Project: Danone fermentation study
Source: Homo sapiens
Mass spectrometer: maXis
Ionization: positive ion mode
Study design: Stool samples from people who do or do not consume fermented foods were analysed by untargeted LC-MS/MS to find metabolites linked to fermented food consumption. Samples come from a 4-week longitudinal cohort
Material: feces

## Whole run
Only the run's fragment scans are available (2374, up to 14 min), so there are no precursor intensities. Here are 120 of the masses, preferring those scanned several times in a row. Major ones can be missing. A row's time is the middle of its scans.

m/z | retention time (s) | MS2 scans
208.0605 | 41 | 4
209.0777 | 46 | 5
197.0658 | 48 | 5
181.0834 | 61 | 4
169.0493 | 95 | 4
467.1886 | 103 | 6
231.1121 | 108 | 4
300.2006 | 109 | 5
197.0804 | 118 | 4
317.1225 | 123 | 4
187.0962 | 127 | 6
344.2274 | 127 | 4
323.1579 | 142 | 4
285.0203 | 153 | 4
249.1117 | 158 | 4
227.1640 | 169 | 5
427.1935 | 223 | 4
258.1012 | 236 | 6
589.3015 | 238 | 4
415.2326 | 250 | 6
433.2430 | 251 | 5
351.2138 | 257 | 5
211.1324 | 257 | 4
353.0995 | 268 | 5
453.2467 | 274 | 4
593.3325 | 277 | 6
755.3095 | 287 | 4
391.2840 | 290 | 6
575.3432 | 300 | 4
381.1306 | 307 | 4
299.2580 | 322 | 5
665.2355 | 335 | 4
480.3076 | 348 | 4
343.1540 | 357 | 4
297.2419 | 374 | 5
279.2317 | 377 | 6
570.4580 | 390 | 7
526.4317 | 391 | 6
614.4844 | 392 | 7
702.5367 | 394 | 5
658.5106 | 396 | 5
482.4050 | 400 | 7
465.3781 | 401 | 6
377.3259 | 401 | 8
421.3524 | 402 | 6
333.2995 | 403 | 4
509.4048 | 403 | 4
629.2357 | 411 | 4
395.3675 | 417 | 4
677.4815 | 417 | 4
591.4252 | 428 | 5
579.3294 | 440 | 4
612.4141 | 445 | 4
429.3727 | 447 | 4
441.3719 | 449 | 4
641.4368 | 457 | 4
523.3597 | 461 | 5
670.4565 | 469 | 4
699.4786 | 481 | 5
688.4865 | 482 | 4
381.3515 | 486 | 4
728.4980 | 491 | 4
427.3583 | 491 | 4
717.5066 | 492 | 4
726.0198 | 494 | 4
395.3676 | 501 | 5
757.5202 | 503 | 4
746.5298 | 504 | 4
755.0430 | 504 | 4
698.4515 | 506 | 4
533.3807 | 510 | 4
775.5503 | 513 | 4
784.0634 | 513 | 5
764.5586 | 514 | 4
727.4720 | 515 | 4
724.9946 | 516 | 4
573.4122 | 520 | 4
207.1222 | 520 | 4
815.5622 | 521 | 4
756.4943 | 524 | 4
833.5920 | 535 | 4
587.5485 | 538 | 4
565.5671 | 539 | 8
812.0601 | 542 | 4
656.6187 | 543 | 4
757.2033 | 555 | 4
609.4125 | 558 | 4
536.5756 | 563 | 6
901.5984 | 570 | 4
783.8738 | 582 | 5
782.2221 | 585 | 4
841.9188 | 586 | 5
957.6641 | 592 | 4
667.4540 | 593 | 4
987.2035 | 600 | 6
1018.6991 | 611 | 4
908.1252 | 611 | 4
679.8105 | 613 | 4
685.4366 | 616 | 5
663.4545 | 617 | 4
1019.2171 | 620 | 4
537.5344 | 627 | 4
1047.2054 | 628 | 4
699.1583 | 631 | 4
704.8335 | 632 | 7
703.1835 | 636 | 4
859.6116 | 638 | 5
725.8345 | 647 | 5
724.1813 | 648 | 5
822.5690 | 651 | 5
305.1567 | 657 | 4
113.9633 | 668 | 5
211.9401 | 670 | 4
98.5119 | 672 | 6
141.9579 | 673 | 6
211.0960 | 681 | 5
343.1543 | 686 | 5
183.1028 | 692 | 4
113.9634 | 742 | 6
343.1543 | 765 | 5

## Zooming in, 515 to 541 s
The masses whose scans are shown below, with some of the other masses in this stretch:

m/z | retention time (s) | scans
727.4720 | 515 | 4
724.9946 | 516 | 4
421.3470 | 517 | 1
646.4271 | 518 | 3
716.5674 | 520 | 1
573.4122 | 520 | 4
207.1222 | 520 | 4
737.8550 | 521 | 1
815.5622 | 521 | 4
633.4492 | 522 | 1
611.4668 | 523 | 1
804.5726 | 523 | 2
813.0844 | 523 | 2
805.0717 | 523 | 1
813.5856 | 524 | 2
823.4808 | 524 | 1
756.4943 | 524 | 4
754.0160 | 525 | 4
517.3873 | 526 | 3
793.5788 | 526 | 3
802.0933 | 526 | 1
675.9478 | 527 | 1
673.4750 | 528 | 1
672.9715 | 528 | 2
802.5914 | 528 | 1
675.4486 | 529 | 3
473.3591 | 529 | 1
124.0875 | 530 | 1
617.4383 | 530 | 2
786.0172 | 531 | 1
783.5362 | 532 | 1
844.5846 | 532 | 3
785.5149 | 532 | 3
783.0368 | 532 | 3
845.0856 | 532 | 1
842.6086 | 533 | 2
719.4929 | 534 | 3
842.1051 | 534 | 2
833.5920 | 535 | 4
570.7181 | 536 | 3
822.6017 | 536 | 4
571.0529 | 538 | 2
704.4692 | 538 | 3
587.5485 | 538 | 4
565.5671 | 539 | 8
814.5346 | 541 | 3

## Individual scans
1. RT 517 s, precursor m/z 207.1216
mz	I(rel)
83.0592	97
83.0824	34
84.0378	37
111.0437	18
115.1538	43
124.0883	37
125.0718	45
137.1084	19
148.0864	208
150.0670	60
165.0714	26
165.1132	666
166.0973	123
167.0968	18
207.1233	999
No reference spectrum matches. No formula scored well. Fragments with one fitting formula: 165.1132 C8H13N4+, 148.0864 C8H10N3+.

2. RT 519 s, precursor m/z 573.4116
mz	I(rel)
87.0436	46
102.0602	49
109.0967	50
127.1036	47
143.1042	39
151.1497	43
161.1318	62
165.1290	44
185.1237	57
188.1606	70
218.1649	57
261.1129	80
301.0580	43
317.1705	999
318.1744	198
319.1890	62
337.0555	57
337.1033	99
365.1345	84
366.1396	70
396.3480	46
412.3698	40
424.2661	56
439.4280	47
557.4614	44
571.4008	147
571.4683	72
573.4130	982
Ion formula probably C33H58NaO6+. Estimated probability 0.59.
Fragment ions:
  m/z 87.0436 C4H7O2+
  m/z 161.1318 C12H17+
  m/z 317.1705 C17H26NaO4+
  m/z 319.1890 C19H27O4+
  m/z 573.4130 C33H58NaO6+ (precursor)

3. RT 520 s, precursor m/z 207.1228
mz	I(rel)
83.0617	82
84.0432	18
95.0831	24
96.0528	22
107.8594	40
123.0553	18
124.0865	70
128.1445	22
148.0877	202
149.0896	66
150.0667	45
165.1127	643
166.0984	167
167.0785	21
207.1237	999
C10H11N3O, [M+NH4]+, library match (level 2). SMILES CC1CC=NN1C(=O)c1cccnc1 Alternative with the same formula: Azolimine (Cn1c(O)cn(-c2ccccc2)c1=N).
Fragment ions:
  m/z 84.0432 C4H6NO+
  m/z 124.0865 C6H10N3+ (C4H5NO lost)
  m/z 165.1127 C8H13N4+ (C2H2O lost)
  m/z 207.1237 C10H15N4O+ (precursor)

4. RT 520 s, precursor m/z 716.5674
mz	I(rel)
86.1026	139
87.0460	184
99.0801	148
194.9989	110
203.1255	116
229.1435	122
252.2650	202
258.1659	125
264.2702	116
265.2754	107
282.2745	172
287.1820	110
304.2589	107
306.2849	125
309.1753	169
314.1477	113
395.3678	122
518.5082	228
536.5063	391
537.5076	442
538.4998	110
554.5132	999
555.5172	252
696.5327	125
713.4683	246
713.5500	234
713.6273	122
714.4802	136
Likely the lipid HexCer 34:1;O3 (C40H77NO9, [M+H]+).

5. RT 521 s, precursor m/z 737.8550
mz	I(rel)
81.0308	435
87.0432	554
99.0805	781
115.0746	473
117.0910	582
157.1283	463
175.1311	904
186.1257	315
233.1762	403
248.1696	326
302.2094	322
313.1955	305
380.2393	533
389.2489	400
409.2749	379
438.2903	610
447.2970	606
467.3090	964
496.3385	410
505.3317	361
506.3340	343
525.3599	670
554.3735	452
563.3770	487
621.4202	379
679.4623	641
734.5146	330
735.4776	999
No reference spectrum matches. No formula scored well. Fragments with one fitting formula: 117.0910 C6H13O2+, 115.0746 C6H11O2+, 99.0805 C6H11O+, 87.0432 C4H7O2+.

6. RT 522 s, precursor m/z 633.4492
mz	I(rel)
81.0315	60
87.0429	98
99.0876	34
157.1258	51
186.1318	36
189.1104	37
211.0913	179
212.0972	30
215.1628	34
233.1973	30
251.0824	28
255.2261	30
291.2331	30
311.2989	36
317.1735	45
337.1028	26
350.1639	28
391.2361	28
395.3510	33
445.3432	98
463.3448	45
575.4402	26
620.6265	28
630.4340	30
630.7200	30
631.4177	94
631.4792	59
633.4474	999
Ion formula probably C39H62NaO5+. Another ion of the same compound would help confirm this.

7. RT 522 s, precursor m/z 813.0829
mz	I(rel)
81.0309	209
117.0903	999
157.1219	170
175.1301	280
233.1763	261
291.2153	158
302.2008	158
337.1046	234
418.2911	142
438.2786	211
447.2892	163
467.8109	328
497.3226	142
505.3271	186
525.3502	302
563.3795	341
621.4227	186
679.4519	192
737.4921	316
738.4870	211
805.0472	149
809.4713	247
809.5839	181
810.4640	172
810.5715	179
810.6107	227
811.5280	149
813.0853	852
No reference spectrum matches. No formula scored well. Fragments with one fitting formula: 157.1219 C9H17O2+, 117.0903 C6H13O2+.

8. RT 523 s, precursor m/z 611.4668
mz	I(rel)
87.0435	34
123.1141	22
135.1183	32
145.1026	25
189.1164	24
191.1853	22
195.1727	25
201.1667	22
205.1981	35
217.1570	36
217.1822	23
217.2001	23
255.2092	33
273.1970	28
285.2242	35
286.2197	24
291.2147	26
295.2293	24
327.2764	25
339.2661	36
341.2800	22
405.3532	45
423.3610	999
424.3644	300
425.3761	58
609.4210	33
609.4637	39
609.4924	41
Likely formula C39H62O5 ([M+H]+, ion C39H63O5+). A better scan would help confirm this. Estimated probability 0.81.
Fragment ions:
  m/z 423.3610 C30H47O+
  m/z 425.3761 C30H49O+

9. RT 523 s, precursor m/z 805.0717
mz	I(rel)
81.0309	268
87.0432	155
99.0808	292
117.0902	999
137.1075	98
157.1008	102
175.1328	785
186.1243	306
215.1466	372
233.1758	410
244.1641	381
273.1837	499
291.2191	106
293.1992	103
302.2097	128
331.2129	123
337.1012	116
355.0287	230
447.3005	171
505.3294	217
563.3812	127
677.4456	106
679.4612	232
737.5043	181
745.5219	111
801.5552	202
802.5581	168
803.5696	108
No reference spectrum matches. No formula scored well. Fragments with one fitting formula: 157.1008 C12H13+, 117.0902 C6H13O2+, 87.0432 C4H7O2+.

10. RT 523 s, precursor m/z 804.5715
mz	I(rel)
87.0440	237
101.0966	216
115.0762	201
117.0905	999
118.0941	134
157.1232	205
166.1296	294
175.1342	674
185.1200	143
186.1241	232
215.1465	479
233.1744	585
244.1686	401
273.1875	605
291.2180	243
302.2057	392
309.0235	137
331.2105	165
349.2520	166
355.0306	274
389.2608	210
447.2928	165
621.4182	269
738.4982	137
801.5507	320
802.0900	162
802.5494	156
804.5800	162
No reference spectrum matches. No formula scored well. Fragments with one fitting formula: 117.0905 C6H13O2+, 87.0440 C4H7O2+.

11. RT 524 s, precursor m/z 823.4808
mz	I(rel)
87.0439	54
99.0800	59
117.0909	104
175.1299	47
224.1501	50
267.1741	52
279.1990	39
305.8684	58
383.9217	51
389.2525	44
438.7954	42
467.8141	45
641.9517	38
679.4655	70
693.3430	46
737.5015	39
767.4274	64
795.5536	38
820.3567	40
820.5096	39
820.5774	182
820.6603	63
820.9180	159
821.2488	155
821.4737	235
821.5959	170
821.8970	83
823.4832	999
Ion formula probably C42H72NaO14+.

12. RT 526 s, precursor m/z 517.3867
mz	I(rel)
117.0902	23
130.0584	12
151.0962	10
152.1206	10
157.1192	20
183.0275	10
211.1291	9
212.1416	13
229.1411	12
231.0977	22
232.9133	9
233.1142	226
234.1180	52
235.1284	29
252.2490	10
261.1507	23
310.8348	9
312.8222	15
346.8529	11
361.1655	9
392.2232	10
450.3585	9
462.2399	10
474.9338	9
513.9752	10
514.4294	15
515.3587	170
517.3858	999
Ion formula probably C30H54NaO5+. A better scan would help confirm this.

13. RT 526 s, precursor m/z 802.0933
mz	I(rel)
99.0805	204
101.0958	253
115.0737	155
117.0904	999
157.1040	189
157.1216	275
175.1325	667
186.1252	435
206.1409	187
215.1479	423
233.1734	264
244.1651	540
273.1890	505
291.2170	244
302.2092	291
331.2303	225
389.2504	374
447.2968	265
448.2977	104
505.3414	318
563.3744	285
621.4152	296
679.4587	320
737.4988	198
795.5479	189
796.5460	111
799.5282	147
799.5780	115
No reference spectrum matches. No formula scored well. Fragments with one fitting formula: 157.1216 C9H17O2+, 117.0904 C6H13O2+, 101.0958 C6H13O+, 99.0805 C6H11O+.

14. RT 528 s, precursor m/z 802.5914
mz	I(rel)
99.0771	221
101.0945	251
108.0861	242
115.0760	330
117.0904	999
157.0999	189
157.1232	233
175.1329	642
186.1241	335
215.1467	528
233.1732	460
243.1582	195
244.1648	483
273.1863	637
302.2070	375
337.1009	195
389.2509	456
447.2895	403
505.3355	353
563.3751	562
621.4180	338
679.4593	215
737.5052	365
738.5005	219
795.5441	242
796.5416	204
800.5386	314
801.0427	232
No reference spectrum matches. No formula scored well. Fragments with one fitting formula: 117.0904 C6H13O2+.

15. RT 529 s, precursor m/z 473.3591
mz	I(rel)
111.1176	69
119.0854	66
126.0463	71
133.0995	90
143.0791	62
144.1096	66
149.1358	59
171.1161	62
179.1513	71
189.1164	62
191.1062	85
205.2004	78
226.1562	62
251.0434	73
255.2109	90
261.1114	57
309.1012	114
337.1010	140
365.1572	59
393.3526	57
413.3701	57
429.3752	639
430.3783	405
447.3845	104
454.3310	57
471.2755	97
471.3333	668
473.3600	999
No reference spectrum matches. No formula scored well. Fragments with one fitting formula: 171.1161 C13H15+, 119.0854 C9H11+.

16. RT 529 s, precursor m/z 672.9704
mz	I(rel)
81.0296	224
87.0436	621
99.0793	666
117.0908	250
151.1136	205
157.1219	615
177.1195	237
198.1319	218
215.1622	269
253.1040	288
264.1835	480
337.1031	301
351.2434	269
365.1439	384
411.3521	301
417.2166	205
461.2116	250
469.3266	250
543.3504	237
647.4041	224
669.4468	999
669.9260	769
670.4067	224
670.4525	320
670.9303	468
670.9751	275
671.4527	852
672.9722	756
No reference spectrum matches. No formula scored well. Fragments with one fitting formula: 157.1219 C9H17O2+, 117.0908 C6H13O2+, 87.0436 C4H7O2+.

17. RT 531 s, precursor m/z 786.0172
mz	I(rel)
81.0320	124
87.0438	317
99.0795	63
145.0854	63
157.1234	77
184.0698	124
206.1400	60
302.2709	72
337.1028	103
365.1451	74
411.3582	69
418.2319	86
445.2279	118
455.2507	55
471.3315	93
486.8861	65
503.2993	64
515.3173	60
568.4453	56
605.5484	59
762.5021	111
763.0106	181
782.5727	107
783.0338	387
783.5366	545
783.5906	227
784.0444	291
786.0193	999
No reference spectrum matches. No formula scored well. Fragments with one fitting formula: 145.0854 C7H13O3+, 87.0438 C4H7O2+.

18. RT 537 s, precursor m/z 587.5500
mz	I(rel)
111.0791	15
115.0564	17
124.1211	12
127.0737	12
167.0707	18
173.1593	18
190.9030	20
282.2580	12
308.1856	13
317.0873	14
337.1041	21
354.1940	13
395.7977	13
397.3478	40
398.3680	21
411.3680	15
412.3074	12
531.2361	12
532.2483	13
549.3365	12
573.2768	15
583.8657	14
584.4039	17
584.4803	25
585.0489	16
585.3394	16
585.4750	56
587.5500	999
Ion formula probably C36H72N2NaO2+. Another ion of the same compound would help confirm this.

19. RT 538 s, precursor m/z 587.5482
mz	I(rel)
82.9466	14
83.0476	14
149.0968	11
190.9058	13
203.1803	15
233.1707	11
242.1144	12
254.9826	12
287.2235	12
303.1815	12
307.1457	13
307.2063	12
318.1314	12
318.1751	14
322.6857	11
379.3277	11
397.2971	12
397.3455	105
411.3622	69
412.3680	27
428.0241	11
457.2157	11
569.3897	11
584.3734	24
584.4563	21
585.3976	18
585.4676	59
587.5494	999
Ion formula probably C36H72N2NaO2+. Another ion of the same compound would help confirm this.

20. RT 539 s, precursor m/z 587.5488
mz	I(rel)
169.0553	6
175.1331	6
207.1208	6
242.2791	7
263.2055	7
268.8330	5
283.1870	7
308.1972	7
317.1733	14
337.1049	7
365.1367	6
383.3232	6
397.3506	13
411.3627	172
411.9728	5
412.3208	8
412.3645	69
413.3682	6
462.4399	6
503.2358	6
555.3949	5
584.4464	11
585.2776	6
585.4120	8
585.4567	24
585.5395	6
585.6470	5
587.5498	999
The ion is C36H72N2NaO2+. Another ion of the same compound would help confirm this.

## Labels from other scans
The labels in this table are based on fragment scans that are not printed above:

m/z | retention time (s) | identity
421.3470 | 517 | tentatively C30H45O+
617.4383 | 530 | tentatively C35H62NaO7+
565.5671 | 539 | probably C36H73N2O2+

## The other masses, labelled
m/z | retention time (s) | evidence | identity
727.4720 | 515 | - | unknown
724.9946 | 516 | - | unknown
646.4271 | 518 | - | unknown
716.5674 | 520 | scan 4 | likely HexCer 34:1;O3, C40H77NO9 [M+H]+
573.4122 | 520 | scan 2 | tentatively C33H58NaO6+
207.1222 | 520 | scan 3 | putatively CC1CC=NN1C(=O)c1cccnc1 or an isomer, C10H11N3O [M+NH4]+
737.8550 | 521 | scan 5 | unknown
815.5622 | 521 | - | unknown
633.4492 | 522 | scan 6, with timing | probably [M+Na]+ of the molecule that gives 611.4668 (C39H62O5)
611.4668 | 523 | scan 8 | probably C39H62O5 [M+H]+
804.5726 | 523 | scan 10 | unknown
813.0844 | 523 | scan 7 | unknown
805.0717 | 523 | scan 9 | unknown
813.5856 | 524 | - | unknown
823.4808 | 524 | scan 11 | tentatively C42H72NaO14+
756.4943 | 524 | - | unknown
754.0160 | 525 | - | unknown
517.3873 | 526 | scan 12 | tentatively C30H54NaO5+
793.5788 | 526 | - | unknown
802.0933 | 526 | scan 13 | unknown
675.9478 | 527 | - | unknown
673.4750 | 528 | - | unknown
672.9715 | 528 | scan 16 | unknown
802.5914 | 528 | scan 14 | unknown
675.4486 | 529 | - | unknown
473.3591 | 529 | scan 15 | unknown
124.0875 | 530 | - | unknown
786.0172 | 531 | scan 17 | unknown
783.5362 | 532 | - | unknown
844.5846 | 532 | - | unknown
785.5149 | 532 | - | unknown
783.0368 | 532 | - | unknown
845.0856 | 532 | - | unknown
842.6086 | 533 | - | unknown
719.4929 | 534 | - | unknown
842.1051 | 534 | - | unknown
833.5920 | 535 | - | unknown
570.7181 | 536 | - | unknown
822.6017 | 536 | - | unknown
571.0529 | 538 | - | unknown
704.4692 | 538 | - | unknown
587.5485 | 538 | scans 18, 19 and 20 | tentatively C36H72N2NaO2+
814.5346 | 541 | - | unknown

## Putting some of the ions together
- At 523 s, 2 masses probably come from one molecule, C39H62O5: 611.4668 [M+H]+ and 633.4492 [M+Na]+.